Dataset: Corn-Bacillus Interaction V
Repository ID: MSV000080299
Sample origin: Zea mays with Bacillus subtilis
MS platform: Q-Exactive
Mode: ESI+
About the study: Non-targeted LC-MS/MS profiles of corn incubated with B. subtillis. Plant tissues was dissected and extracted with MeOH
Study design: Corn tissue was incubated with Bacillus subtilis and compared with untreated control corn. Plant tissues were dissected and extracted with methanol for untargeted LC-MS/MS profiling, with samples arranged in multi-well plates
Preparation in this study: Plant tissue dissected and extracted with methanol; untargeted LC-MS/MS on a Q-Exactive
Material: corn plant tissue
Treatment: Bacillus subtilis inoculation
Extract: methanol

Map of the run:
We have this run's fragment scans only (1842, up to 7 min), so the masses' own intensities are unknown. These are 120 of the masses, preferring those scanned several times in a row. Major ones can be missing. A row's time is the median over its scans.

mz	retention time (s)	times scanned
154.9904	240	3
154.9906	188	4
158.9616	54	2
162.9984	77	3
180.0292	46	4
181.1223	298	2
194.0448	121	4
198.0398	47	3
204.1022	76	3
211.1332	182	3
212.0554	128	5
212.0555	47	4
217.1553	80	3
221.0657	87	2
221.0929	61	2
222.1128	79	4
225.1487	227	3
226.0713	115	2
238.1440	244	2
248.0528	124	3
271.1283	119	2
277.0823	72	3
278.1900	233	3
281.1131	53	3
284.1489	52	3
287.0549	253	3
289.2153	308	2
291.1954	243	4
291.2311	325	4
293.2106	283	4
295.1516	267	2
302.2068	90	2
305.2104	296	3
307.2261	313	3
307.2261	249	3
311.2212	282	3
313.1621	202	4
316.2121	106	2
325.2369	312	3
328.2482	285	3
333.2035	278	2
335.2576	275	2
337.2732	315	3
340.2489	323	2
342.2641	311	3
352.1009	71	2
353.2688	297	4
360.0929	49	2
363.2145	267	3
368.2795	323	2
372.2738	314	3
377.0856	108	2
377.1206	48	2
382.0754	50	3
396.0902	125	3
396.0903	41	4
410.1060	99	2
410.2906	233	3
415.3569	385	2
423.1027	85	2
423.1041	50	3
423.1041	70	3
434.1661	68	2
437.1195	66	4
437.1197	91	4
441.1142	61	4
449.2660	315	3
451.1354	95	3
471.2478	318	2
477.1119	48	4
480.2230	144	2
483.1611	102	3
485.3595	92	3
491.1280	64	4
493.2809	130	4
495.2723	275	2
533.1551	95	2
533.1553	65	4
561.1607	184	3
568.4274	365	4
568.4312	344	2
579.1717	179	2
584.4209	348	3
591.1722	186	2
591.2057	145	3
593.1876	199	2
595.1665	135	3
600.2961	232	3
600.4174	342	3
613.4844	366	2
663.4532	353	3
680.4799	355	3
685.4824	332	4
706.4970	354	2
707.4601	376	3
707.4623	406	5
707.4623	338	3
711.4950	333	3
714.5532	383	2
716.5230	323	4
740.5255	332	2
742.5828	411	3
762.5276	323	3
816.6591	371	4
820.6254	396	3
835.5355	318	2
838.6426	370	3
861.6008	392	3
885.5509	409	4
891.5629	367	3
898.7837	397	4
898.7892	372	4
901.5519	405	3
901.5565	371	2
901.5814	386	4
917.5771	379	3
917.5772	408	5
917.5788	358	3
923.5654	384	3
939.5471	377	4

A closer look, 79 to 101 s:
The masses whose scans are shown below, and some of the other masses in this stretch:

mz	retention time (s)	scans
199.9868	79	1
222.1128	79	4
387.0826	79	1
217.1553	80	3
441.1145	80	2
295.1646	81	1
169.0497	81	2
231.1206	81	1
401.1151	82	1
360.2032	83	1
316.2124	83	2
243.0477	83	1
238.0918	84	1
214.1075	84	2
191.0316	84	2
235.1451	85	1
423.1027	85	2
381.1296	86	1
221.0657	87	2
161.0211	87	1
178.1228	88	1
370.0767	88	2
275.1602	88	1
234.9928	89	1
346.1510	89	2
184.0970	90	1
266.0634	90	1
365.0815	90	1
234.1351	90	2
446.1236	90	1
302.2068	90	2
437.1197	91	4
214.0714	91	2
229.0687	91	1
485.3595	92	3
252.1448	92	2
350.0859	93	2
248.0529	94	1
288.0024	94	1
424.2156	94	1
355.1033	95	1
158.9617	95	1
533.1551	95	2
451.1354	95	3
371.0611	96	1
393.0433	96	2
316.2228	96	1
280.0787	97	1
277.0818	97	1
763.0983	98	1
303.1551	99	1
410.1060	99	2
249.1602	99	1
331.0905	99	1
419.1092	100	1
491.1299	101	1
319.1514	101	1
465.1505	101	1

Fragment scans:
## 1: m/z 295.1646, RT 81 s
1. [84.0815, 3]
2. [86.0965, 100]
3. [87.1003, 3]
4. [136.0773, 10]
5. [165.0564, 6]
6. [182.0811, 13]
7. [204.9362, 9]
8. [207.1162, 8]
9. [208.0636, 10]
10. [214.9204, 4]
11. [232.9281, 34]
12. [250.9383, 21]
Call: [M+H]+ of C15H22N2O4; probably H-Leu-Tyr-OH, CC(C)CC(N)C(=O)NC(Cc1ccc(O)cc1)C(=O)O or a near isomer. Estimated probability 0.86.
Ranked candidates for C15H22N2O4 [M+H]+:
  H-Leu-Tyr-OH, CC(C)CC(N)C(=O)NC(Cc1ccc(O)cc1)C(=O)O 0.21
  Ile-Tyr, CCC(C)C(N)C(=O)NC(Cc1ccc(O)cc1)C(=O)O 0.14
  something else 0.65
Peak formulas, by exact mass:
  182.0811 C9H12NO3+ (loss of C6H11NO)
  86.0965 C5H12N+

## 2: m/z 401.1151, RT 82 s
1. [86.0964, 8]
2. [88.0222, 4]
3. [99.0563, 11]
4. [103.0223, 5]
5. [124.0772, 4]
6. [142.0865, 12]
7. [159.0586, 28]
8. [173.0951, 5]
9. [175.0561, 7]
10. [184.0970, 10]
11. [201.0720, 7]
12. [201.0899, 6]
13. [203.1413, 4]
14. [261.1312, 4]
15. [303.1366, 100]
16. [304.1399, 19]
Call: Tentatively S-acetylphosphopantotheine, CC(=O)SCCNC(=O)CCNC(=O)C(O)C(C)(C)COP(=O)(O)O (C13H25N2O8PS, [M+H]+). Estimated probability 0.68. Class: Carboxylic acids and derivatives.
Ranked candidates for C13H25N2O8PS [M+H]+:
  S-acetylphosphopantotheine, CC(=O)SCCNC(=O)CCNC(=O)C(O)C(C)(C)COP(=O)(O)O 0.68
  something else 0.32
Peak formulas, by exact mass:
  303.1366 C13H23N2O4S+ (loss of H3PO4)
  184.0970 C9H14NO3+
  173.0951 C12H13O+
  159.0586 C6H11N2OS+
  142.0865 C7H12NO2+
  99.0563 C4H7N2O+
  88.0222 C3H6NS+
  86.0964 C5H12N+

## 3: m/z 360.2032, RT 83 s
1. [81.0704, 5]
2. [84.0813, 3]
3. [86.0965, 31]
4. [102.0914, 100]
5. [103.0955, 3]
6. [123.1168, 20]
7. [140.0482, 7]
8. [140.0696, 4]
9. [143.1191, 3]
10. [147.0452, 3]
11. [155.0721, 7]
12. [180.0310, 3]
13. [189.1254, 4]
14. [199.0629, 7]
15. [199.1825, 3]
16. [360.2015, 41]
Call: C17H30NO7+; most likely C17H29NO7 as [M+H]+. No structure assigned. This scan alone may not settle the call. Estimated probability 0.83.
Ranked candidates for C17H29NO7 [M+H]+:
  CC1(C)CC(OC(=O)CC(CC(=O)O)C(=O)O)CC(C)(C)N1CCO (in silico) 0.11
  something else 0.89
Peak formulas, by exact mass:
  360.2015 C17H30NO7+ precursor
  123.1168 C9H15+
  102.0914 C5H12NO+
  86.0965 C5H12N+
  81.0704 C6H9+

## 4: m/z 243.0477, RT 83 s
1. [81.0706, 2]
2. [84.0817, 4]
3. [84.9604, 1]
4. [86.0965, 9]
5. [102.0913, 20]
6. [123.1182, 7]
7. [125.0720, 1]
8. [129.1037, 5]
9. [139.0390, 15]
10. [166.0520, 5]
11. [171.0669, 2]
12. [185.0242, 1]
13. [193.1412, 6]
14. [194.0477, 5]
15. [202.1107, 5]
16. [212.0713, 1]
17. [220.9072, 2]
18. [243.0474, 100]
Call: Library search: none. No confident formula.

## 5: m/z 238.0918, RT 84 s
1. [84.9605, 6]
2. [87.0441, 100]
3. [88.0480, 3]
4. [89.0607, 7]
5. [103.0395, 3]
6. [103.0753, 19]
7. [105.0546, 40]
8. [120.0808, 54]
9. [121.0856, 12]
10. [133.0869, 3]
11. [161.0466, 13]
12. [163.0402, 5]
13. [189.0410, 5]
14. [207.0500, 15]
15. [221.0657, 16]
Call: C8H16NO7+; most likely C8H12O7 as [M+NH4]+. No structure assigned. Estimated probability 0.76.
Peak formulas, by exact mass:
  221.0657 C8H13O7+ (loss of NH3)
  207.0500 C7H11O7+ (loss of CH5N)
  105.0546 C4H9O3+ (loss of C4H7NO4)
  103.0753 C5H11O2+ (loss of C3H5NO5)
  89.0607 C4H9O2+ (loss of C4H7NO5)
  87.0441 C4H7O2+ (loss of C4H9NO5)

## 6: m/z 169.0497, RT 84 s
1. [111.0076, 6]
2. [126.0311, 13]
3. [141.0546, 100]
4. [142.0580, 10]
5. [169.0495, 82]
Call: C8H9O4+; most likely C8H8O4 as [M+H]+. No structure assigned. Estimated probability 0.90.
Ranked candidates for C8H8O4 [M+H]+:
  3-methoxy-6-methylcyclohex-5-ene-1,2,4-trione, COC1C(=O)C=C(C)C(=O)C1=O 0.18
  1-(3-acetyl-1,4-dioxin-2-yl)ethanone, CC(=O)C1=C(C(C)=O)OC=CO1 0.05
  3-methoxy-5-methylcyclohex-5-ene-1,2,4-trione, COC1C(=O)C(=O)C=C(C)C1=O 0.03
  something else 0.74
Peak formulas, by exact mass:
  169.0495 C8H9O4+ precursor
  141.0546 C7H9O3+ (loss of CO)
  126.0311 C6H6O3+•
  111.0076 C5H3O3+ (loss of C3H6O)

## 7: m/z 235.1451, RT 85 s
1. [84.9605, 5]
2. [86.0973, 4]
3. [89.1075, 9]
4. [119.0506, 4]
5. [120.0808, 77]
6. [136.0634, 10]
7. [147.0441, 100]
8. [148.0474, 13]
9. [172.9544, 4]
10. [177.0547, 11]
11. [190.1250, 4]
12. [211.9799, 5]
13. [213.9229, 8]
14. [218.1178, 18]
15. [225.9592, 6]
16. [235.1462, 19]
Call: Likely Coumaroyl putrescin, NCCCCNC(=O)C=Cc1ccc(O)cc1 (C13H18N2O2, [M+H]+). Estimated probability 0.86. Class: Cinnamic acids and derivatives.
Ranked candidates for C13H18N2O2 [M+H]+:
  Coumaroyl putrescin, NCCCCNC(=O)C=Cc1ccc(O)cc1 0.86
  something else 0.14
Peak formulas, by exact mass:
  235.1462 C13H19N2O2+ precursor
  218.1178 C13H16NO2+ (loss of NH3)
  147.0441 C9H7O2+ coumaroyl acylium
  136.0634 C7H8N2O+•
  120.0808 C8H10N+ (loss of C5H9NO2)
  89.1075 C4H13N2+ from *NCCCCN
  86.0973 C5H12N+ (loss of C8H7NO2)

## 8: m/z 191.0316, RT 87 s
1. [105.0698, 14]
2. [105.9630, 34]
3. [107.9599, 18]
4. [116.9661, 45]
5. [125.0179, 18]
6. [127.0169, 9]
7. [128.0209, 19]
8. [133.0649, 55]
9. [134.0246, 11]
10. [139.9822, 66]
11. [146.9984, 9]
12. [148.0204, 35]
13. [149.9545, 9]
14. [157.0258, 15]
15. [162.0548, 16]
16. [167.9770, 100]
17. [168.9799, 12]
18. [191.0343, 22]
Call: Comes out with scan 6, and together they fit one molecule, C8H8O4, as [M+H]+ there and [M+Na]+ here. That would make the ion C8H8NaO4+.

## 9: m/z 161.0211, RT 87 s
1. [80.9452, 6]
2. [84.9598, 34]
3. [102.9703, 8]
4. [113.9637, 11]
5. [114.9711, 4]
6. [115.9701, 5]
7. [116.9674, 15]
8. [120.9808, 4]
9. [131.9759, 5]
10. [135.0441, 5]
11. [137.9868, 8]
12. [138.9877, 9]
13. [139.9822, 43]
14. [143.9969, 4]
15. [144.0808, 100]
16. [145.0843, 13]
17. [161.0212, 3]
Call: Reads as inorganic or metal-containing ion. Estimated probability 0.80.

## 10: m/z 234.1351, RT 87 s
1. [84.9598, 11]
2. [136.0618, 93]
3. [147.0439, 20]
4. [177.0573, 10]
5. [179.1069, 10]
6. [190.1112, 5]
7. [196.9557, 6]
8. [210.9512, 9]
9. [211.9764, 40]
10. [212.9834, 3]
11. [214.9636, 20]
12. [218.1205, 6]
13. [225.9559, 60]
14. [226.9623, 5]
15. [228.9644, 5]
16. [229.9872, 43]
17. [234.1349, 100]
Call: Best ion formula, uncertain: C10H20NO5+. This scan alone may not settle the call. Some main peaks are unassigned, so the spectrum may be mixed.

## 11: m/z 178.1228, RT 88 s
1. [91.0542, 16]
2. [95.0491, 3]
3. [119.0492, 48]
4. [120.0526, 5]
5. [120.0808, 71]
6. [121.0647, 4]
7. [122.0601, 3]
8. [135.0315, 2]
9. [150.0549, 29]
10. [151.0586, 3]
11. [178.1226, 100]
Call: C11H16NO+; most likely C11H15NO as [M+H]+. No structure assigned. Estimated probability 0.76.
Ranked candidates for C11H15NO [M+H]+:
  4-anilinopentan-2-one, CC(=O)CC(C)Nc1ccccc1 0.16
  something else 0.84
Peak formulas, by exact mass:
  178.1226 C11H16NO+ precursor
  122.0601 C7H8NO+ (loss of C4H8)
  121.0647 C8H9O+ (loss of C3H7N)
  120.0808 C8H10N+ (loss of C3H6O)
  119.0492 C8H7O+ (loss of C3H9N)
  95.0491 C6H7O+ (loss of C5H9N)
  91.0542 C7H7+ (loss of C4H9NO)

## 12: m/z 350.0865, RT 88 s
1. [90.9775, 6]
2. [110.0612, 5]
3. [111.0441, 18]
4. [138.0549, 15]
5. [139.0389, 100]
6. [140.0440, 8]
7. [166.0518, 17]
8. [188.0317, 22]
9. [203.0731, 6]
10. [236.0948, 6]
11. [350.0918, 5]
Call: Best ion formula, uncertain: C14H17NNaO8+. This scan alone may not settle the call. Estimated probability 0.59.
Ranked candidates for C14H17NO8 [M+Na]+:
  HBOA + O-Hex, O=C1Nc2ccccc2OC1OC1OC(CO)C(O)C(O)C1O 0.18
  O=C1Oc2ccccc2NC1OC1OC(CO)C(O)C(O)C1O 0.03
  something else 0.79
Peak formulas, by exact mass:
  188.0317 C8H7NNaO3+ (loss of C6H10O5)
  139.0389 C7H7O3+
  138.0549 C7H8NO2+
  111.0441 C6H7O2+

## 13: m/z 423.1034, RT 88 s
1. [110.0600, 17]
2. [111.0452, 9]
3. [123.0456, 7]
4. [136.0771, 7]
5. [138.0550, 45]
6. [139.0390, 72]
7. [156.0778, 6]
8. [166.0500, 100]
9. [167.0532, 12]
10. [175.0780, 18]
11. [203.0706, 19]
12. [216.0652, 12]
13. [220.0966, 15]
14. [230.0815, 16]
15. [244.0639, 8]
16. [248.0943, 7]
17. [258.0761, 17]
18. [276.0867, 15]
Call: Tentatively DIMBOA, COc1ccc2c(c1)OC(O)C(=O)N2O (C9H9NO5, [2M+H]+). Another ion of the same compound would help confirm this. Estimated probability 0.55.
Peak formulas, by exact mass:
  276.0867 C14H14NO5+ (loss of C4H5NO5)
  258.0761 C14H12NO4+ (loss of C4H7NO6)
  230.0815 C13H12NO3+ (loss of C5H7NO7)
  220.0966 C12H14NO3+
  216.0652 C12H10NO3+
  203.0706 C12H11O3+
  166.0500 C8H8NO3+
  139.0390 C7H7O3+
  138.0550 C7H8NO2+
  110.0600 C6H8NO+

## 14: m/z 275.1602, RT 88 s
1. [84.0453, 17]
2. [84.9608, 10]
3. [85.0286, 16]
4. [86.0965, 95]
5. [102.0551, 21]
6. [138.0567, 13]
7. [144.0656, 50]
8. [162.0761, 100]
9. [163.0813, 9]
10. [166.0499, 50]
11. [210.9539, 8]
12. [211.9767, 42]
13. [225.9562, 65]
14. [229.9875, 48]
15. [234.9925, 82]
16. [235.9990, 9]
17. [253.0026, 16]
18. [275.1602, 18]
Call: C12H23N2O5+; most likely C12H22N2O5 as [M+H]+. No structure assigned.

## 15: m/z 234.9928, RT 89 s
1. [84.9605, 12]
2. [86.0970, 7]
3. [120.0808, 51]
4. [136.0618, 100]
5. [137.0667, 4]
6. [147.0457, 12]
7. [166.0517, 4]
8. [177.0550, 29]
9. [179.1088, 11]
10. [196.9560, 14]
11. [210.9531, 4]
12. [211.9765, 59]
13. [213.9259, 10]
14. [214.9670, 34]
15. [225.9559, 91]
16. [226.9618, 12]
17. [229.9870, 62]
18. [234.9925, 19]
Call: Reads as inorganic or metal-containing ion. Estimated probability 0.80.

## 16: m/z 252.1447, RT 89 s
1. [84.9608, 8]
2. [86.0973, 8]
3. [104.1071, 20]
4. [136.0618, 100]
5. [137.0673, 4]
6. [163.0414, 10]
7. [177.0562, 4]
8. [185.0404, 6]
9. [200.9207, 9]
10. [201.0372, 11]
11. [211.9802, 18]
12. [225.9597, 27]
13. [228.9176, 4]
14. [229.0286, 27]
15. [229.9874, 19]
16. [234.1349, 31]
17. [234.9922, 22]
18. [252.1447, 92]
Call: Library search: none. No confident formula. Losses from the precursor: H2O to 234.1349. Small ions: 104.1071 C5H14NO+, 86.0973 C5H12N+.

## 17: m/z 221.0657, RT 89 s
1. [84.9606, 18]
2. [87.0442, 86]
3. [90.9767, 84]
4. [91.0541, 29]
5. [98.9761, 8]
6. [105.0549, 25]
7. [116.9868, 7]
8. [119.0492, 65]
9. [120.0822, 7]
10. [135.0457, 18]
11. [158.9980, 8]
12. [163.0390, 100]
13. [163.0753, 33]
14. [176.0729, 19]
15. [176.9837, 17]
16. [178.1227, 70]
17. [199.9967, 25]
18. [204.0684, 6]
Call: Appears at about the same time as scan 5, and together they fit one molecule, C8H12O7, as [M+NH4]+ there and [M+H]+ here. The ion is then C8H13O7+.

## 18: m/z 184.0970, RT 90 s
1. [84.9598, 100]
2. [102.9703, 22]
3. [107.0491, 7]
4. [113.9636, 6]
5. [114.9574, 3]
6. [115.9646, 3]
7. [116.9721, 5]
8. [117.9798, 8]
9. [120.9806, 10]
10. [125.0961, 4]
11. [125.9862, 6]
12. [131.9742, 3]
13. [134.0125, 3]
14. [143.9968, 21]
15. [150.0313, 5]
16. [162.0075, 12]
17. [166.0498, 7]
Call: Best ion formula, uncertain: C9H14NO3+. The call may need more than this one scan. Some main peaks are unassigned, so the spectrum may be mixed.

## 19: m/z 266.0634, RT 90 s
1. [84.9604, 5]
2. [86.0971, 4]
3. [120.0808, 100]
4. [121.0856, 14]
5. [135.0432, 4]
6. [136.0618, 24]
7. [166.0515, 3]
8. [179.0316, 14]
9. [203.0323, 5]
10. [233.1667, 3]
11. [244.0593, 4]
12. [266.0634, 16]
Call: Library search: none. Ranked ion formulas (unconfirmed): C10H13NNaO6+ 0.08.

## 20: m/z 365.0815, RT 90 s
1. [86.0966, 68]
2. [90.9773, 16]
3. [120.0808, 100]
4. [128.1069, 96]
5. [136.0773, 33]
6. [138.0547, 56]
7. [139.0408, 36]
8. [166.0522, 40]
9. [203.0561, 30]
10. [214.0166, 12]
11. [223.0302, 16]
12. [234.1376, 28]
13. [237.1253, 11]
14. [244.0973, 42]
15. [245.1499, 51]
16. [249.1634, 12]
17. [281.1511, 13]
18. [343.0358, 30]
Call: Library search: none. No confident formula. Small ions: 120.0808 C8H10N+, 86.0966 C5H12N+.

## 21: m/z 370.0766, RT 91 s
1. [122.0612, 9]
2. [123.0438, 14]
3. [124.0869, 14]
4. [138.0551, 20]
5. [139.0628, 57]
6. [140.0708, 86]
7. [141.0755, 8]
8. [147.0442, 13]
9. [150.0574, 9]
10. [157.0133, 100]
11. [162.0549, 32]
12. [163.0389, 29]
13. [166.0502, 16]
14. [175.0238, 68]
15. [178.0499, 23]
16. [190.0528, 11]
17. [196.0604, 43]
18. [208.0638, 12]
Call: C15H16NO10+; most likely C15H15NO10 as [M+H]+. No structure assigned. This scan alone may not settle the call. Estimated probability 0.70.
Peak formulas, by exact mass:
  196.0604 C9H10NO4+ (loss of C6H6O6)
  178.0499 C9H8NO3+ (loss of C6H8O7)
  175.0238 C6H7O6+ (loss of C9H9NO4)
  166.0502 C8H8NO3+
  163.0389 C9H7O3+
  162.0549 C9H8NO2+
  157.0133 C6H5O5+
  147.0442 C9H7O2+
  140.0708 C7H10NO2+
  139.0628 C7H9NO2+•
  138.0551 C7H8NO2+
  123.0438 C7H7O2+

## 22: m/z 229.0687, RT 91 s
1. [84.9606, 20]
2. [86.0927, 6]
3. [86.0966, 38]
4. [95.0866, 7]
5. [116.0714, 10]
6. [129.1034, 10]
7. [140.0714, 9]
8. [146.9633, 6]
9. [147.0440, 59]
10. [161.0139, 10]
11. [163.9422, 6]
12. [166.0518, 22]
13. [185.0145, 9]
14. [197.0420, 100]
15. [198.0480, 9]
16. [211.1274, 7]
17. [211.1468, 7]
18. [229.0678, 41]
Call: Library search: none. No confident formula. Losses from the precursor: CH4O to 197.0420.

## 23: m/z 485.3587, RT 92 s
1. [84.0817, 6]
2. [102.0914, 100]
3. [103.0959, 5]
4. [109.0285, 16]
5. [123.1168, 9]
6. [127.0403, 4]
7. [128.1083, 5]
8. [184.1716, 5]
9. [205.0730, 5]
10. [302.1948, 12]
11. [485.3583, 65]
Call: Likely CC1(C)CC(OC(=O)CCC(=O)OC2CC(C)(C)N(CCO)C(C)(C)C2)CC(C)(C)N1CCO (C26H48N2O6, [M+H]+). Estimated probability 0.70. Class: Piperidines.
Ranked candidates for C26H48N2O6 [M+H]+:
  CC1(C)CC(OC(=O)CCC(=O)OC2CC(C)(C)N(CCO)C(C)(C)C2)CC(C)(C)N1CCO 0.70
  CCON1C(C)(C)CC(OC(=O)CCC(=O)OC2CC(C)(C)N(OCC)C(C)(C)C2)CC1(C)C 0.04
  something else 0.26
Peak formulas, by exact mass:
  485.3583 C26H49N2O6+ precursor
  302.1948 C15H28NO5+ from *OC(=O)CCC(=O)OC1CC(C)(C)N(CCO)C(C)(C)C1
  123.1168 C9H15+
  109.0285 C6H5O2+
  102.0914 C5H12NO+
  84.0817 C5H10N+ tetrahydropyridinium (piperidine type)

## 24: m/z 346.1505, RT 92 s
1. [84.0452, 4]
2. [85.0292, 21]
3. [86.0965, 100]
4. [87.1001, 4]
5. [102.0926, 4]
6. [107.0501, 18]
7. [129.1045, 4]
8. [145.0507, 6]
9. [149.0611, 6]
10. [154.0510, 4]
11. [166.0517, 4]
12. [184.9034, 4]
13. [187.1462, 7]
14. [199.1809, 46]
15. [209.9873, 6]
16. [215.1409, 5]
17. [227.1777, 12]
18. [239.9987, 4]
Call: The ion is C15H24NO8+. Estimated probability 0.94. Class: Organooxygen compounds. This scan alone may not settle the call.
Peak formulas, by exact mass:
  107.0501 C7H7O+
  85.0292 C4H5O2+

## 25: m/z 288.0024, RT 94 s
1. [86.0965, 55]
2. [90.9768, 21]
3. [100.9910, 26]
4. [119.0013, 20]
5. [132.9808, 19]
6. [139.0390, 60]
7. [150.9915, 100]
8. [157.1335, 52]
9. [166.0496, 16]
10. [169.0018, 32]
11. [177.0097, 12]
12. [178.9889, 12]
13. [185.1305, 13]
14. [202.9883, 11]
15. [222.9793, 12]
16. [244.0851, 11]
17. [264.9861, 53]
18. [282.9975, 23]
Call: Probably not a sample metabolite as such: calcium adduct ion, CaC9H9N2O5Na+. This scan alone may not settle the call. Estimated probability 0.71.

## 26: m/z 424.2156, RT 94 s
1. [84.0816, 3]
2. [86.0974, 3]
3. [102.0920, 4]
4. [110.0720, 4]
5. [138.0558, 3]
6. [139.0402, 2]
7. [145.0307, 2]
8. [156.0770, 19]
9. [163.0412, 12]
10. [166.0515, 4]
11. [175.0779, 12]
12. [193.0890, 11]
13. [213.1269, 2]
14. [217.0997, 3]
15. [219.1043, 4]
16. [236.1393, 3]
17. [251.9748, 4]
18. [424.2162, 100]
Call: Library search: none. No confident formula. Small ions: 138.0558 C7H8NO2+, 102.0920 C5H12NO+, 86.0974 C5H12N+, 84.0816 C5H10N+.

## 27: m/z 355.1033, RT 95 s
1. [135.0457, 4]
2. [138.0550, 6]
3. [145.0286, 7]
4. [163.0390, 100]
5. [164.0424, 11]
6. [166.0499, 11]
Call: [M+H]+, C16H18O9, O=C(C=Cc1ccc(O)c(O)c1)OC1CC(O)(C(=O)O)CC(O)C1O, Chlorogenic Acid [level 2] The spectrum does not separate it from Cryptochlorogenic acid (O=C(C=Cc1ccc(O)c(O)c1)OC1C(O)CC(O)(C(=O)O)CC1O).
Peak formulas, by exact mass:
  163.0390 C9H7O3+ (loss of C7H12O6)
  145.0286 C9H5O2+

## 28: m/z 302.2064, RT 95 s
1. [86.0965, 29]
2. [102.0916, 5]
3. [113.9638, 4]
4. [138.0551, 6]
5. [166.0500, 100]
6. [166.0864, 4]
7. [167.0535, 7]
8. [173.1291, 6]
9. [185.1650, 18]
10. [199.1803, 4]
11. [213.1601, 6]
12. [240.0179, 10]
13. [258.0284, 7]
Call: C14H28N3O4+; most likely C14H27N3O4 as [M+H]+. No structure assigned. This scan alone may not settle the call. Estimated probability 0.80.
Peak formulas, by exact mass:
  213.1601 C11H21N2O2+ (loss of C3H7NO2)
  199.1803 C11H23N2O+ (loss of C3H5NO3)
  185.1650 C10H21N2O+ (loss of C4H7NO3)
  173.1291 C8H17N2O2+ (loss of C6H11NO2)
  166.0864 C9H12NO2+
  166.0500 C8H8NO3+
  138.0551 C7H8NO2+
  102.0916 C5H12NO+
  86.0965 C5H12N+

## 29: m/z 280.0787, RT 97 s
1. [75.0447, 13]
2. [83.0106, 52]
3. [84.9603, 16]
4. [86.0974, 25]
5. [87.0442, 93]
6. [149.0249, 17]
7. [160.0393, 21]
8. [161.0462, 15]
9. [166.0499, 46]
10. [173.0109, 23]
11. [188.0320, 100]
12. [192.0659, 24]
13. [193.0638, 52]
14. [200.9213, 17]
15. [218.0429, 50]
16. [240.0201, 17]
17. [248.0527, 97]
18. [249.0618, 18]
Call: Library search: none. No confident formula. Losses from the precursor: CH4O to 248.0527. Small ions: 87.0442 C4H7O2+, 86.0974 C5H12N+, 75.0447 C3H7O2+.

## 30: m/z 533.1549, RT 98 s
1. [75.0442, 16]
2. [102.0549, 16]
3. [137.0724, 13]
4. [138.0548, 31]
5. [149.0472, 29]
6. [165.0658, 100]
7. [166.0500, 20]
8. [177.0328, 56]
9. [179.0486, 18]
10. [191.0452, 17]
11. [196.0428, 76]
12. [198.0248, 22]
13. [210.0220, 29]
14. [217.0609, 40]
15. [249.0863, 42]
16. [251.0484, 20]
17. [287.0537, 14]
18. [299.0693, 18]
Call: C20H29N4O11S+; most likely C20H28N4O11S as [M+H]+. No structure assigned. Estimated probability 0.76. Class: Carboxylic acids and derivatives. This scan alone may not settle the call.
Peak formulas, by exact mass:
  299.0693 C12H15N2O5S+
  249.0863 C12H13N2O4+
  210.0220 C9H8NO3S+
  198.0248 C4H8NO8+
  196.0428 C9H10NO2S+
  191.0452 C9H7N2O3+
  166.0500 C8H8NO3+
  165.0658 C8H9N2O2+
  149.0472 C8H7NO2+•
  138.0548 C7H8NO2+
  102.0549 C4H8NO2+
  75.0442 C3H7O2+

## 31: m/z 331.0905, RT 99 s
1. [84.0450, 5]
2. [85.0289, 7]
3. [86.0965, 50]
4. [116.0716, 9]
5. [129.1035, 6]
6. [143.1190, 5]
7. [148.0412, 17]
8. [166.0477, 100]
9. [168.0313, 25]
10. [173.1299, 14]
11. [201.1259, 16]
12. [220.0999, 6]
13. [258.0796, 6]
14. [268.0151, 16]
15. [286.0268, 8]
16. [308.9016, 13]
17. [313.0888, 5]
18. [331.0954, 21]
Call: Possibly a dimer of the ion at 166.0477. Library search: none. No confident formula. Small ions: 116.0716 C5H10NO2+, 86.0965 C5H12N+, 85.0289 C4H5O2+, 84.0450 C4H6NO+.

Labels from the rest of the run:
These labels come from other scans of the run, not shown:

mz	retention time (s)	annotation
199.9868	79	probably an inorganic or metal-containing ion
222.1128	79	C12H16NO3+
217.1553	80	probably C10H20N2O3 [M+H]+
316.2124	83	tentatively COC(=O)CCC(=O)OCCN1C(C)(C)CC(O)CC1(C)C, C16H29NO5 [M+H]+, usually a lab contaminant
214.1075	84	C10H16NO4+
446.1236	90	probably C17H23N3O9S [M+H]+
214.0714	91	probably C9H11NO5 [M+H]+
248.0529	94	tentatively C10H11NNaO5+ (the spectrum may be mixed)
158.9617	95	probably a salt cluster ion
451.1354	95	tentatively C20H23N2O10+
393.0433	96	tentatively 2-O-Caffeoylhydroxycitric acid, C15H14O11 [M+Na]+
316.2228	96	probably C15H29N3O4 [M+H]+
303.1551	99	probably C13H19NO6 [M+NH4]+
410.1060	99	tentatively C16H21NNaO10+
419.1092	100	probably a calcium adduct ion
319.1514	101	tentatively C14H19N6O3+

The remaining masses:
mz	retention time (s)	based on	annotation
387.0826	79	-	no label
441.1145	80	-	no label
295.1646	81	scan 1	likely H-Leu-Tyr-OH or an isomer, C15H22N2O4 [M+H]+
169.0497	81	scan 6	probably C8H8O4 [M+H]+
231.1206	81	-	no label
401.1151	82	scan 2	tentatively S-acetylphosphopantotheine, C13H25N2O8PS [M+H]+
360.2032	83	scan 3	probably C17H29NO7 [M+H]+
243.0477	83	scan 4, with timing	probably [M+Na]+ of the molecule that gives 238.0918 (C8H12O7)
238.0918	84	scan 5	probably C8H12O7 [M+NH4]+
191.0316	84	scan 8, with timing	probably [M+Na]+ of the molecule that gives 169.0497 (C8H8O4)
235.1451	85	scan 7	likely Coumaroyl putrescin, C13H18N2O2 [M+H]+
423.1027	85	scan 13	tentatively DIMBOA, C9H9NO5 [2M+H]+
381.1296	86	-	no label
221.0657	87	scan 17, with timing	probably [M+H]+ of the molecule that gives 238.0918 (C8H12O7)
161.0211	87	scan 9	probably an inorganic or metal-containing ion
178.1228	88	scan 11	probably C11H15NO [M+H]+
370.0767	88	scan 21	probably C15H15NO10 [M+H]+
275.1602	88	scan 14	probably C12H22N2O5 [M+H]+
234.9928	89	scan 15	probably an inorganic or metal-containing ion
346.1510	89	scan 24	probably C15H24NO8+
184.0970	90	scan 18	tentatively C9H14NO3+ (the spectrum may be mixed)
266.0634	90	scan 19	no label
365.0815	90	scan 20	no label
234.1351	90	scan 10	tentatively C10H20NO5+ (the spectrum may be mixed)
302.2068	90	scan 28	probably C14H27N3O4 [M+H]+
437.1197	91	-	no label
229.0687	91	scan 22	no label
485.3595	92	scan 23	likely CC1(C)CC(OC(=O)CCC(=O)OC2CC(C)(C)N(CCO)C(C)(C)C2)CC(C)(C)N1CCO, C26H48N2O6 [M+H]+, usually a lab contaminant
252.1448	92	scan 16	no label
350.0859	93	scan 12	tentatively C14H17NNaO8+
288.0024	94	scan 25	probably a calcium adduct ion
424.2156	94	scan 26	no label
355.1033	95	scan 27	putatively Chlorogenic Acid or an isomer, C16H18O9 [M+H]+
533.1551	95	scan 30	probably C20H28N4O11S [M+H]+
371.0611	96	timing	probably [M+H]+ of the molecule that gives 393.0433 (tentatively 2-O-Caffeoylhydroxycitric acid)
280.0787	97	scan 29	no label
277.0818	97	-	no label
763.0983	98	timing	probably [2M+Na]+ of the molecule that gives 393.0433 (tentatively 2-O-Caffeoylhydroxycitric acid)
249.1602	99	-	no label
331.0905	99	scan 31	no label
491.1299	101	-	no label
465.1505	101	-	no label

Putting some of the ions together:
- At 81 s, 2 masses probably come from one molecule, C8H8O4: 169.0497 [M+H]+ and 191.0316 [M+Na]+.
- At 84 s, 3 masses probably come from one molecule, C8H12O7: 238.0918 [M+NH4]+, 221.0657 [M+H]+ and 243.0477 [M+Na]+.
- At 96 s, 3 masses probably come from one molecule, tentatively 2-O-Caffeoylhydroxycitric acid (C15H14O11): 393.0433 [M+Na]+, 371.0611 [M+H]+ and 763.0983 [2M+Na]+.